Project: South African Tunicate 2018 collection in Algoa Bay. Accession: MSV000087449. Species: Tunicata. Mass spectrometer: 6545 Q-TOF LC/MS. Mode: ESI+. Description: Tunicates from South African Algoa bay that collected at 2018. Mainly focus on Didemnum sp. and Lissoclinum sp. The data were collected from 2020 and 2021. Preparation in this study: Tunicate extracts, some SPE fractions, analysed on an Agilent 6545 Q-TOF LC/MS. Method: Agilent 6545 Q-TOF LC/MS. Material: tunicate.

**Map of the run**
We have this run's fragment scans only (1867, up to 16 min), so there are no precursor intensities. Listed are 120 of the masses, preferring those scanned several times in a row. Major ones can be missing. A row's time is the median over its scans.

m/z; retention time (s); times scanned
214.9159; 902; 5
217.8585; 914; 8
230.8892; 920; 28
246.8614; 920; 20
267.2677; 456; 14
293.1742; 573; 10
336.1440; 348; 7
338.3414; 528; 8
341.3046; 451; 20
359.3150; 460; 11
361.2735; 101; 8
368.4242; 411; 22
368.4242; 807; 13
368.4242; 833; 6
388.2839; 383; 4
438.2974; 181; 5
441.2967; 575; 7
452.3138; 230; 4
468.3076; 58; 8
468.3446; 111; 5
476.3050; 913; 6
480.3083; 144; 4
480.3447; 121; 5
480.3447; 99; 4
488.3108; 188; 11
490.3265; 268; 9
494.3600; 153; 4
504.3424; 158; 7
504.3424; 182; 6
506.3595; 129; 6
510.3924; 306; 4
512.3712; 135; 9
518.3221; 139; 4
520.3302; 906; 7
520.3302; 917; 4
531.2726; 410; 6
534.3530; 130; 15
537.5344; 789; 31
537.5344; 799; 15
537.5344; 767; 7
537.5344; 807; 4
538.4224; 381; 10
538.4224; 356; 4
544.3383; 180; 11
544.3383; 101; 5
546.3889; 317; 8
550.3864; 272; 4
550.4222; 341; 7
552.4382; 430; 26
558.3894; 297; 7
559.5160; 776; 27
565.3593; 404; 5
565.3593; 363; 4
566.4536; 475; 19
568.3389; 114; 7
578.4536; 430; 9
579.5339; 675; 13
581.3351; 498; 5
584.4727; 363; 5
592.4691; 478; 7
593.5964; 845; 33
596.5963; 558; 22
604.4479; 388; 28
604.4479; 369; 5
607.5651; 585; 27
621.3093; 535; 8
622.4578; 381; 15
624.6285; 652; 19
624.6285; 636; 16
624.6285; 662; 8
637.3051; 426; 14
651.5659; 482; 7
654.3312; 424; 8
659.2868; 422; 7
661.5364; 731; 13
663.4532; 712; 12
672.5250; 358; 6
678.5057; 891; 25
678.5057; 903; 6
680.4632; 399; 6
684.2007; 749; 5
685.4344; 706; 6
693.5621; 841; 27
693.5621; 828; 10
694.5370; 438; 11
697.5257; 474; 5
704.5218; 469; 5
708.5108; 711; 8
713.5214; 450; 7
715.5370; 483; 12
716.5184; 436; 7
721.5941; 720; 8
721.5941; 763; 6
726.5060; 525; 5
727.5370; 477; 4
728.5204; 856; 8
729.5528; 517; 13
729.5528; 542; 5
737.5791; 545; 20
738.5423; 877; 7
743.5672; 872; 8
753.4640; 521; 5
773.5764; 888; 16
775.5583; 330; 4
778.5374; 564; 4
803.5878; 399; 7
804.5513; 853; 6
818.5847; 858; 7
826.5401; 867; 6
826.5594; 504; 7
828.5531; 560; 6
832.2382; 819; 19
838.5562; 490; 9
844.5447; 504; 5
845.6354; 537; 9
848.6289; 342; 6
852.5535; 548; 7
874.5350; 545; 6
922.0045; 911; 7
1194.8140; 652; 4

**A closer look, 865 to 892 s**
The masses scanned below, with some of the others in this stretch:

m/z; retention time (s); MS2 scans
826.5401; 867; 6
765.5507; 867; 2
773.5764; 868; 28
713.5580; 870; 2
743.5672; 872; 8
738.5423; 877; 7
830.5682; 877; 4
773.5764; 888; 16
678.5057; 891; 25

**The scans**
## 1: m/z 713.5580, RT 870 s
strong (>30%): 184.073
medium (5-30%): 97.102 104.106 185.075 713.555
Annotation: Best ion formula, uncertain: C40H78N2O6P+.
Fragment ions: 97.102 C7H13+; 104.106 C5H14NO+; 713.555 C40H78N2O6P+ precursor

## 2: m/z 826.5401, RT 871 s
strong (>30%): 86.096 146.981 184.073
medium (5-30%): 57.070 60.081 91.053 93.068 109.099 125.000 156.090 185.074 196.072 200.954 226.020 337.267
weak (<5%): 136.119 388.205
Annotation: Best ion formula, uncertain: C46H78NNaO8P+. Likely class: Glycerophospholipids. A better scan would help confirm this.
Fragment ions: 57.070 C4H9+; 60.081 C3H10N+; 86.096 C5H12N+; 91.053 C7H7+; 146.981 C2H5NaO4P+

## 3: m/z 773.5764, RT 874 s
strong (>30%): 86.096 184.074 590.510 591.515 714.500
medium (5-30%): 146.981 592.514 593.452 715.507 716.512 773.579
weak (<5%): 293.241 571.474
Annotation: C40H83N2NaO8P+; most likely C40H83N2O8P as [M+Na]+. No structure assigned.
Fragment ions: 86.096 C5H12N+; 293.241 C14H33N2O4+; 714.500 C37H74NNaO8P+ (loss of C3H9N); 773.579 C40H83N2NaO8P+ precursor

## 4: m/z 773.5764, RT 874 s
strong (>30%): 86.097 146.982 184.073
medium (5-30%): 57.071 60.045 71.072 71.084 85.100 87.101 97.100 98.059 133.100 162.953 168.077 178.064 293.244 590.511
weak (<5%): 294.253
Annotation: C40H83N2NaO8P+; most likely C40H83N2O8P as [M+Na]+. No structure assigned. A better scan would help confirm this.
Fragment ions: 57.071 C4H9+; 71.084 C5H11+; 86.097 C5H12N+; 133.100 C10H13+; 146.982 C2H5NaO4P+; 162.953 C2N2O5P+; 178.064 C13H8N+

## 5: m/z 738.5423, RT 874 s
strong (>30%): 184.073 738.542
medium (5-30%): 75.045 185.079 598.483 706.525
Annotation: C42H77NO7P+; most likely C42H76NO7P as [M+H]+. No structure assigned. Likely class: Glycerophospholipids. A better scan would help confirm this.
Fragment ions: 75.045 C3H7O2+; 598.483 C38H64NO4+; 738.542 C42H77NO7P+ precursor

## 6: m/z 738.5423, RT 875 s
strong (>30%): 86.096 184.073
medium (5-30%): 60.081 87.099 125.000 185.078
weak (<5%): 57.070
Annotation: C42H77NO7P+; most likely C42H76NO7P as [M+H]+. No structure assigned.
Fragment ions: 57.070 C4H9+; 60.081 C3H10N+; 86.096 C5H12N+; 125.000 C2H6O4P+

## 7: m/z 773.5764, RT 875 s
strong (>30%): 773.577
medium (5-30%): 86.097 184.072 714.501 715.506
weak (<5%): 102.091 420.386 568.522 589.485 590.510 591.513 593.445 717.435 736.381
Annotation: C40H83N2NaO8P+; most likely C40H83N2O8P as [M+Na]+. No structure assigned. A better scan would help confirm this.
Fragment ions: 86.097 C5H12N+; 102.091 C5H12NO+; 714.501 C37H74NNaO8P+ (loss of C3H9N); 773.577 C40H83N2NaO8P+ precursor

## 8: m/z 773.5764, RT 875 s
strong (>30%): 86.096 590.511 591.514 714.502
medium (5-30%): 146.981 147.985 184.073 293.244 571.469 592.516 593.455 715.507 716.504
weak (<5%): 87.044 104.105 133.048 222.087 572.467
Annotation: C40H83N2NaO8P+; most likely C40H83N2O8P as [M+Na]+. No structure assigned.
Fragment ions: 86.096 C5H12N+; 87.044 C4H7O2+; 146.981 C2H5NaO4P+; 714.502 C37H74NNaO8P+ (loss of C3H9N)

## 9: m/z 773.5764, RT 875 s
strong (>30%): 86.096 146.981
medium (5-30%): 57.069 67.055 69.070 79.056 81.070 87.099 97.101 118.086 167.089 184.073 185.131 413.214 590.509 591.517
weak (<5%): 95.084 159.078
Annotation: C40H83N2NaO8P+; most likely C40H83N2O8P as [M+Na]+. No structure assigned. A better scan would help confirm this.
Fragment ions: 67.055 C5H7+; 69.070 C5H9+; 81.070 C6H9+; 86.096 C5H12N+; 97.101 C7H13+; 118.086 C5H12NO2+; 146.981 C2H5NaO4P+; 590.509 C35H69NNaO4+

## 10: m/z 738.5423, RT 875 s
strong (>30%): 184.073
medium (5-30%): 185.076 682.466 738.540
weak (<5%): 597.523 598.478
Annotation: [M+H]+ of PC O-34:5, C42H76NO7P (rule-based lipid annotation).
Fragment ions: 597.523 C40H69O3+; 738.540 C42H77NO7P+ precursor

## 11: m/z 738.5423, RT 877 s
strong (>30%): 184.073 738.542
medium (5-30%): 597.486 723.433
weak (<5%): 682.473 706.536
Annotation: C42H77NO7P+; most likely C42H76NO7P as [M+H]+. No structure assigned. Likely class: Glycerophospholipids. A better scan would help confirm this.

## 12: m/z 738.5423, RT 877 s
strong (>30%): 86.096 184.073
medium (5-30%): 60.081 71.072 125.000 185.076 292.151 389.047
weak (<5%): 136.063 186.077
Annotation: ether phosphatidylcholine; PC O-34:5; C42H76NO7P; [M+H]+.
Fragment ions: 60.081 C3H10N+; 86.096 C5H12N+; 125.000 C2H6O4P+

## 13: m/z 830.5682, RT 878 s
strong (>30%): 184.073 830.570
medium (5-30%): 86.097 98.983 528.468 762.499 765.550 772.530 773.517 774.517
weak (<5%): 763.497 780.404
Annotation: C48H81NO8P+; most likely C48H80NO8P as [M+H]+. No structure assigned. Likely class: Glycerophospholipids.
Fragment ions: 86.097 C5H12N+; 772.530 C45H75NO7P+ (loss of C3H6O); 830.570 C48H81NO8P+ precursor

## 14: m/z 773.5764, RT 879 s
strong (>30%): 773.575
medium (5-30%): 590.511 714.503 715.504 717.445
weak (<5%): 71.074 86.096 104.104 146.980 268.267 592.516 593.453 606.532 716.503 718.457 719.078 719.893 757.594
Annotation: C40H83N2NaO8P+; most likely C40H83N2O8P as [M+Na]+. No structure assigned. A better scan would help confirm this.
Fragment ions: 86.096 C5H12N+; 714.503 C37H74NNaO8P+ (loss of C3H9N); 773.575 C40H83N2NaO8P+ precursor

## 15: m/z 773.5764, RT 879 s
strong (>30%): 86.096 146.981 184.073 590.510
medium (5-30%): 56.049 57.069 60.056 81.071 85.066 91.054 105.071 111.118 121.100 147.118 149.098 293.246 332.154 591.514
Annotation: C40H83N2NaO8P+; most likely C40H83N2O8P as [M+Na]+. No structure assigned. A better scan would help confirm this.
Fragment ions: 56.049 C3H6N+; 57.069 C4H9+; 85.066 C5H9O+; 86.096 C5H12N+; 91.054 C7H7+; 146.981 C2H5NaO4P+

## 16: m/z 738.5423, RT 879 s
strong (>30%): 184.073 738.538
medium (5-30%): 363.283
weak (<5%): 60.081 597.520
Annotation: Lipid: PC O-34:5 (C42H76NO7P, [M+H]+).
Fragment ions: 60.081 C3H10N+; 597.520 C40H69O3+; 738.538 C42H77NO7P+ precursor

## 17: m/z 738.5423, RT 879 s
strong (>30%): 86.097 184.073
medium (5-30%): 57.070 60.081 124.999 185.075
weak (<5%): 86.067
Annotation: Level 3: PC O-34:5 | C42H76NO7P | [M+H]+.
Fragment ions: 57.070 C4H9+; 60.081 C3H10N+; 86.097 C5H12N+; 124.999 C2H6O4P+

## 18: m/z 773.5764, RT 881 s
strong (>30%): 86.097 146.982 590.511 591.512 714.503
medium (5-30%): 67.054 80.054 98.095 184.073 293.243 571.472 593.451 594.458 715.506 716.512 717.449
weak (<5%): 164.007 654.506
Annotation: C40H83N2NaO8P+; most likely C40H83N2O8P as [M+Na]+. No structure assigned.
Fragment ions: 67.054 C5H7+; 86.097 C5H12N+; 146.982 C2H5NaO4P+; 571.472 C37H63O4+; 714.503 C37H74NNaO8P+ (loss of C3H9N)

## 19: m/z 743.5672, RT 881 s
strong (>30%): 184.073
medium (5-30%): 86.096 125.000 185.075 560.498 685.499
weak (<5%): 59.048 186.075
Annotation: Best ion formula, uncertain: C41H80N2O7P+. A better scan would help confirm this.
Fragment ions: 59.048 C3H7O+; 86.096 C5H12N+; 125.000 C2H6O4P+

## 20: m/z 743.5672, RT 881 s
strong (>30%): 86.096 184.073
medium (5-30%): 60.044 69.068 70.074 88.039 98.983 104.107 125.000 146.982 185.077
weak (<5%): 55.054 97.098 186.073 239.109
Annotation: Best ion formula, uncertain: C41H80N2O7P+. A better scan would help confirm this.
Fragment ions: 55.054 C4H7+; 60.044 C2H6NO+; 86.096 C5H12N+; 88.039 C3H6NO2+; 98.983 H4O4P+; 104.107 C5H14NO+; 125.000 C2H6O4P+

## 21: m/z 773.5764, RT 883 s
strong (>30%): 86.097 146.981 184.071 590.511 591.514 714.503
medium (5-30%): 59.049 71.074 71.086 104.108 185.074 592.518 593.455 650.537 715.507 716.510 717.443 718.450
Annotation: C40H83N2NaO8P+; most likely C40H83N2O8P as [M+Na]+. No structure assigned.
Fragment ions: 59.049 C3H7O+; 71.086 C5H11+; 86.097 C5H12N+; 104.108 C5H14NO+; 146.981 C2H5NaO4P+; 714.503 C37H74NNaO8P+ (loss of C3H9N)

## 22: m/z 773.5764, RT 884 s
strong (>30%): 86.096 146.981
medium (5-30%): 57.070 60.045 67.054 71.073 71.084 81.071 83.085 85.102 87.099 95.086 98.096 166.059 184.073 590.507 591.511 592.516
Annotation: C40H83N2NaO8P+; most likely C40H83N2O8P as [M+Na]+. No structure assigned. A better scan would help confirm this.
Fragment ions: 57.070 C4H9+; 60.045 C2H6NO+; 67.054 C5H7+; 83.085 C6H11+; 85.102 C6H13+; 86.096 C5H12N+; 98.096 C6H12N+; 146.981 C2H5NaO4P+

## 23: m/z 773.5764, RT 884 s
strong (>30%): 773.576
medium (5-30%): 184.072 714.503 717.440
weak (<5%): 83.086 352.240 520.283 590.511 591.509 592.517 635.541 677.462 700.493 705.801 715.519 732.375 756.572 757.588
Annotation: C40H83N2NaO8P+; most likely C40H83N2O8P as [M+Na]+. No structure assigned. A better scan would help confirm this.
Fragment ions: 83.086 C6H11+; 714.503 C37H74NNaO8P+ (loss of C3H9N); 773.576 C40H83N2NaO8P+ precursor

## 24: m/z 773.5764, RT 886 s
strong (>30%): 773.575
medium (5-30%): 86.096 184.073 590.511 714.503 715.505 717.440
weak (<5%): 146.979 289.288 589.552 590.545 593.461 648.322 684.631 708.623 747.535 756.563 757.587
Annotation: C40H83N2NaO8P+; most likely C40H83N2O8P as [M+Na]+. No structure assigned. A better scan would help confirm this.
Fragment ions: 86.096 C5H12N+; 289.288 C21H37+; 590.545 C36H73NNaO3+; 714.503 C37H74NNaO8P+ (loss of C3H9N); 773.575 C40H83N2NaO8P+ precursor

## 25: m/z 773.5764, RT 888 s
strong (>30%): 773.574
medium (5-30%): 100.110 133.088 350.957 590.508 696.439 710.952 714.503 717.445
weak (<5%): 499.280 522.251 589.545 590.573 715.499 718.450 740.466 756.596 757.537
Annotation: Best ion formula, uncertain: C40H83N2NaO8P+. A better scan would help confirm this.

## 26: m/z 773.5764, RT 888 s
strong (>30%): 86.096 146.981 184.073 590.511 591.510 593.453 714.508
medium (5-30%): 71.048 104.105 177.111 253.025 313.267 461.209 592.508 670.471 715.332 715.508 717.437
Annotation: C40H83N2NaO8P+; most likely C40H83N2O8P as [M+Na]+. No structure assigned.
Fragment ions: 71.048 C4H7O+; 86.096 C5H12N+; 146.981 C2H5NaO4P+

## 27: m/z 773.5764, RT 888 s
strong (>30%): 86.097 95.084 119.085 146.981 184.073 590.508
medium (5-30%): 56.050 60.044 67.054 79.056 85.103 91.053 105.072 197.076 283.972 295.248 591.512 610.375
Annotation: Best ion formula, uncertain: C40H83N2NaO8P+. A better scan would help confirm this.
Fragment ions: 56.050 C3H6N+; 60.044 C2H6NO+; 67.054 C5H7+; 86.097 C5H12N+; 91.053 C7H7+; 119.085 C9H11+; 146.981 C2H5NaO4P+

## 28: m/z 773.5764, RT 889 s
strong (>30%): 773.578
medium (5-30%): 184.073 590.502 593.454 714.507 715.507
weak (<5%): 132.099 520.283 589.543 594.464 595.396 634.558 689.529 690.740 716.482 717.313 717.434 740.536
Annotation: Best ion formula, uncertain: C40H83N2NaO8P+. A better scan would help confirm this.

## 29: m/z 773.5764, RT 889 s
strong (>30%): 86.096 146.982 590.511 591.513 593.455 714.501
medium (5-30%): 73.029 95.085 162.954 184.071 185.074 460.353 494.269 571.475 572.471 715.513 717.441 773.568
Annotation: C40H83N2NaO8P+; most likely C40H83N2O8P as [M+Na]+. No structure assigned.
Fragment ions: 73.029 C3H5O2+; 86.096 C5H12N+; 95.085 C7H11+; 146.982 C2H5NaO4P+; 162.954 C2N2O5P+; 714.501 C37H74NNaO8P+ (loss of C3H9N); 773.568 C40H83N2NaO8P+ precursor

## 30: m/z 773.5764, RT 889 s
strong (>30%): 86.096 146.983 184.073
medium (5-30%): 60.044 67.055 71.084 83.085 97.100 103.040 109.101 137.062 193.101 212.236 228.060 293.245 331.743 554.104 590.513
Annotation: C40H83N2NaO8P+; most likely C40H83N2O8P as [M+Na]+. No structure assigned. A better scan would help confirm this.
Fragment ions: 60.044 C2H6NO+; 67.055 C5H7+; 83.085 C6H11+; 86.096 C5H12N+; 97.100 C7H13+; 109.101 C8H13+; 193.101 C15H13+; 212.236 C14H30N+; 293.245 C17H34NaO2+

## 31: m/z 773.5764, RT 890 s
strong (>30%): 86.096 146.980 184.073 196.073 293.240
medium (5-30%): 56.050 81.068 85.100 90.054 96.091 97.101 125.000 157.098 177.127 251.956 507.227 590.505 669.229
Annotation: C40H83N2NaO8P+; most likely C40H83N2O8P as [M+Na]+. No structure assigned. A better scan would help confirm this.
Fragment ions: 56.050 C3H6N+; 86.096 C5H12N+; 90.054 C3H8NO2+; 97.101 C7H13+; 177.127 C12H17O+

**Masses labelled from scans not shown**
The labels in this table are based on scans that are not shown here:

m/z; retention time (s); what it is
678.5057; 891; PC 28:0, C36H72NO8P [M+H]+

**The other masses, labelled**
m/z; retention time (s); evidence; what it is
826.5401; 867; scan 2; tentatively C46H78NNaO8P+
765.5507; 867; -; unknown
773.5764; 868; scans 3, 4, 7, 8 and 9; probably C40H83N2O8P [M+Na]+
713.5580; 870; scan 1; tentatively C40H78N2O6P+
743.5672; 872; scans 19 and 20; tentatively C41H80N2O7P+
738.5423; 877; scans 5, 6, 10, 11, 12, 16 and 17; PC O-34:5, C42H76NO7P [M+H]+
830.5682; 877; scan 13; probably C48H80NO8P [M+H]+
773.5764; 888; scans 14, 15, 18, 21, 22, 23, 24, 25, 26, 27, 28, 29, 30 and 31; probably C40H83N2O8P [M+Na]+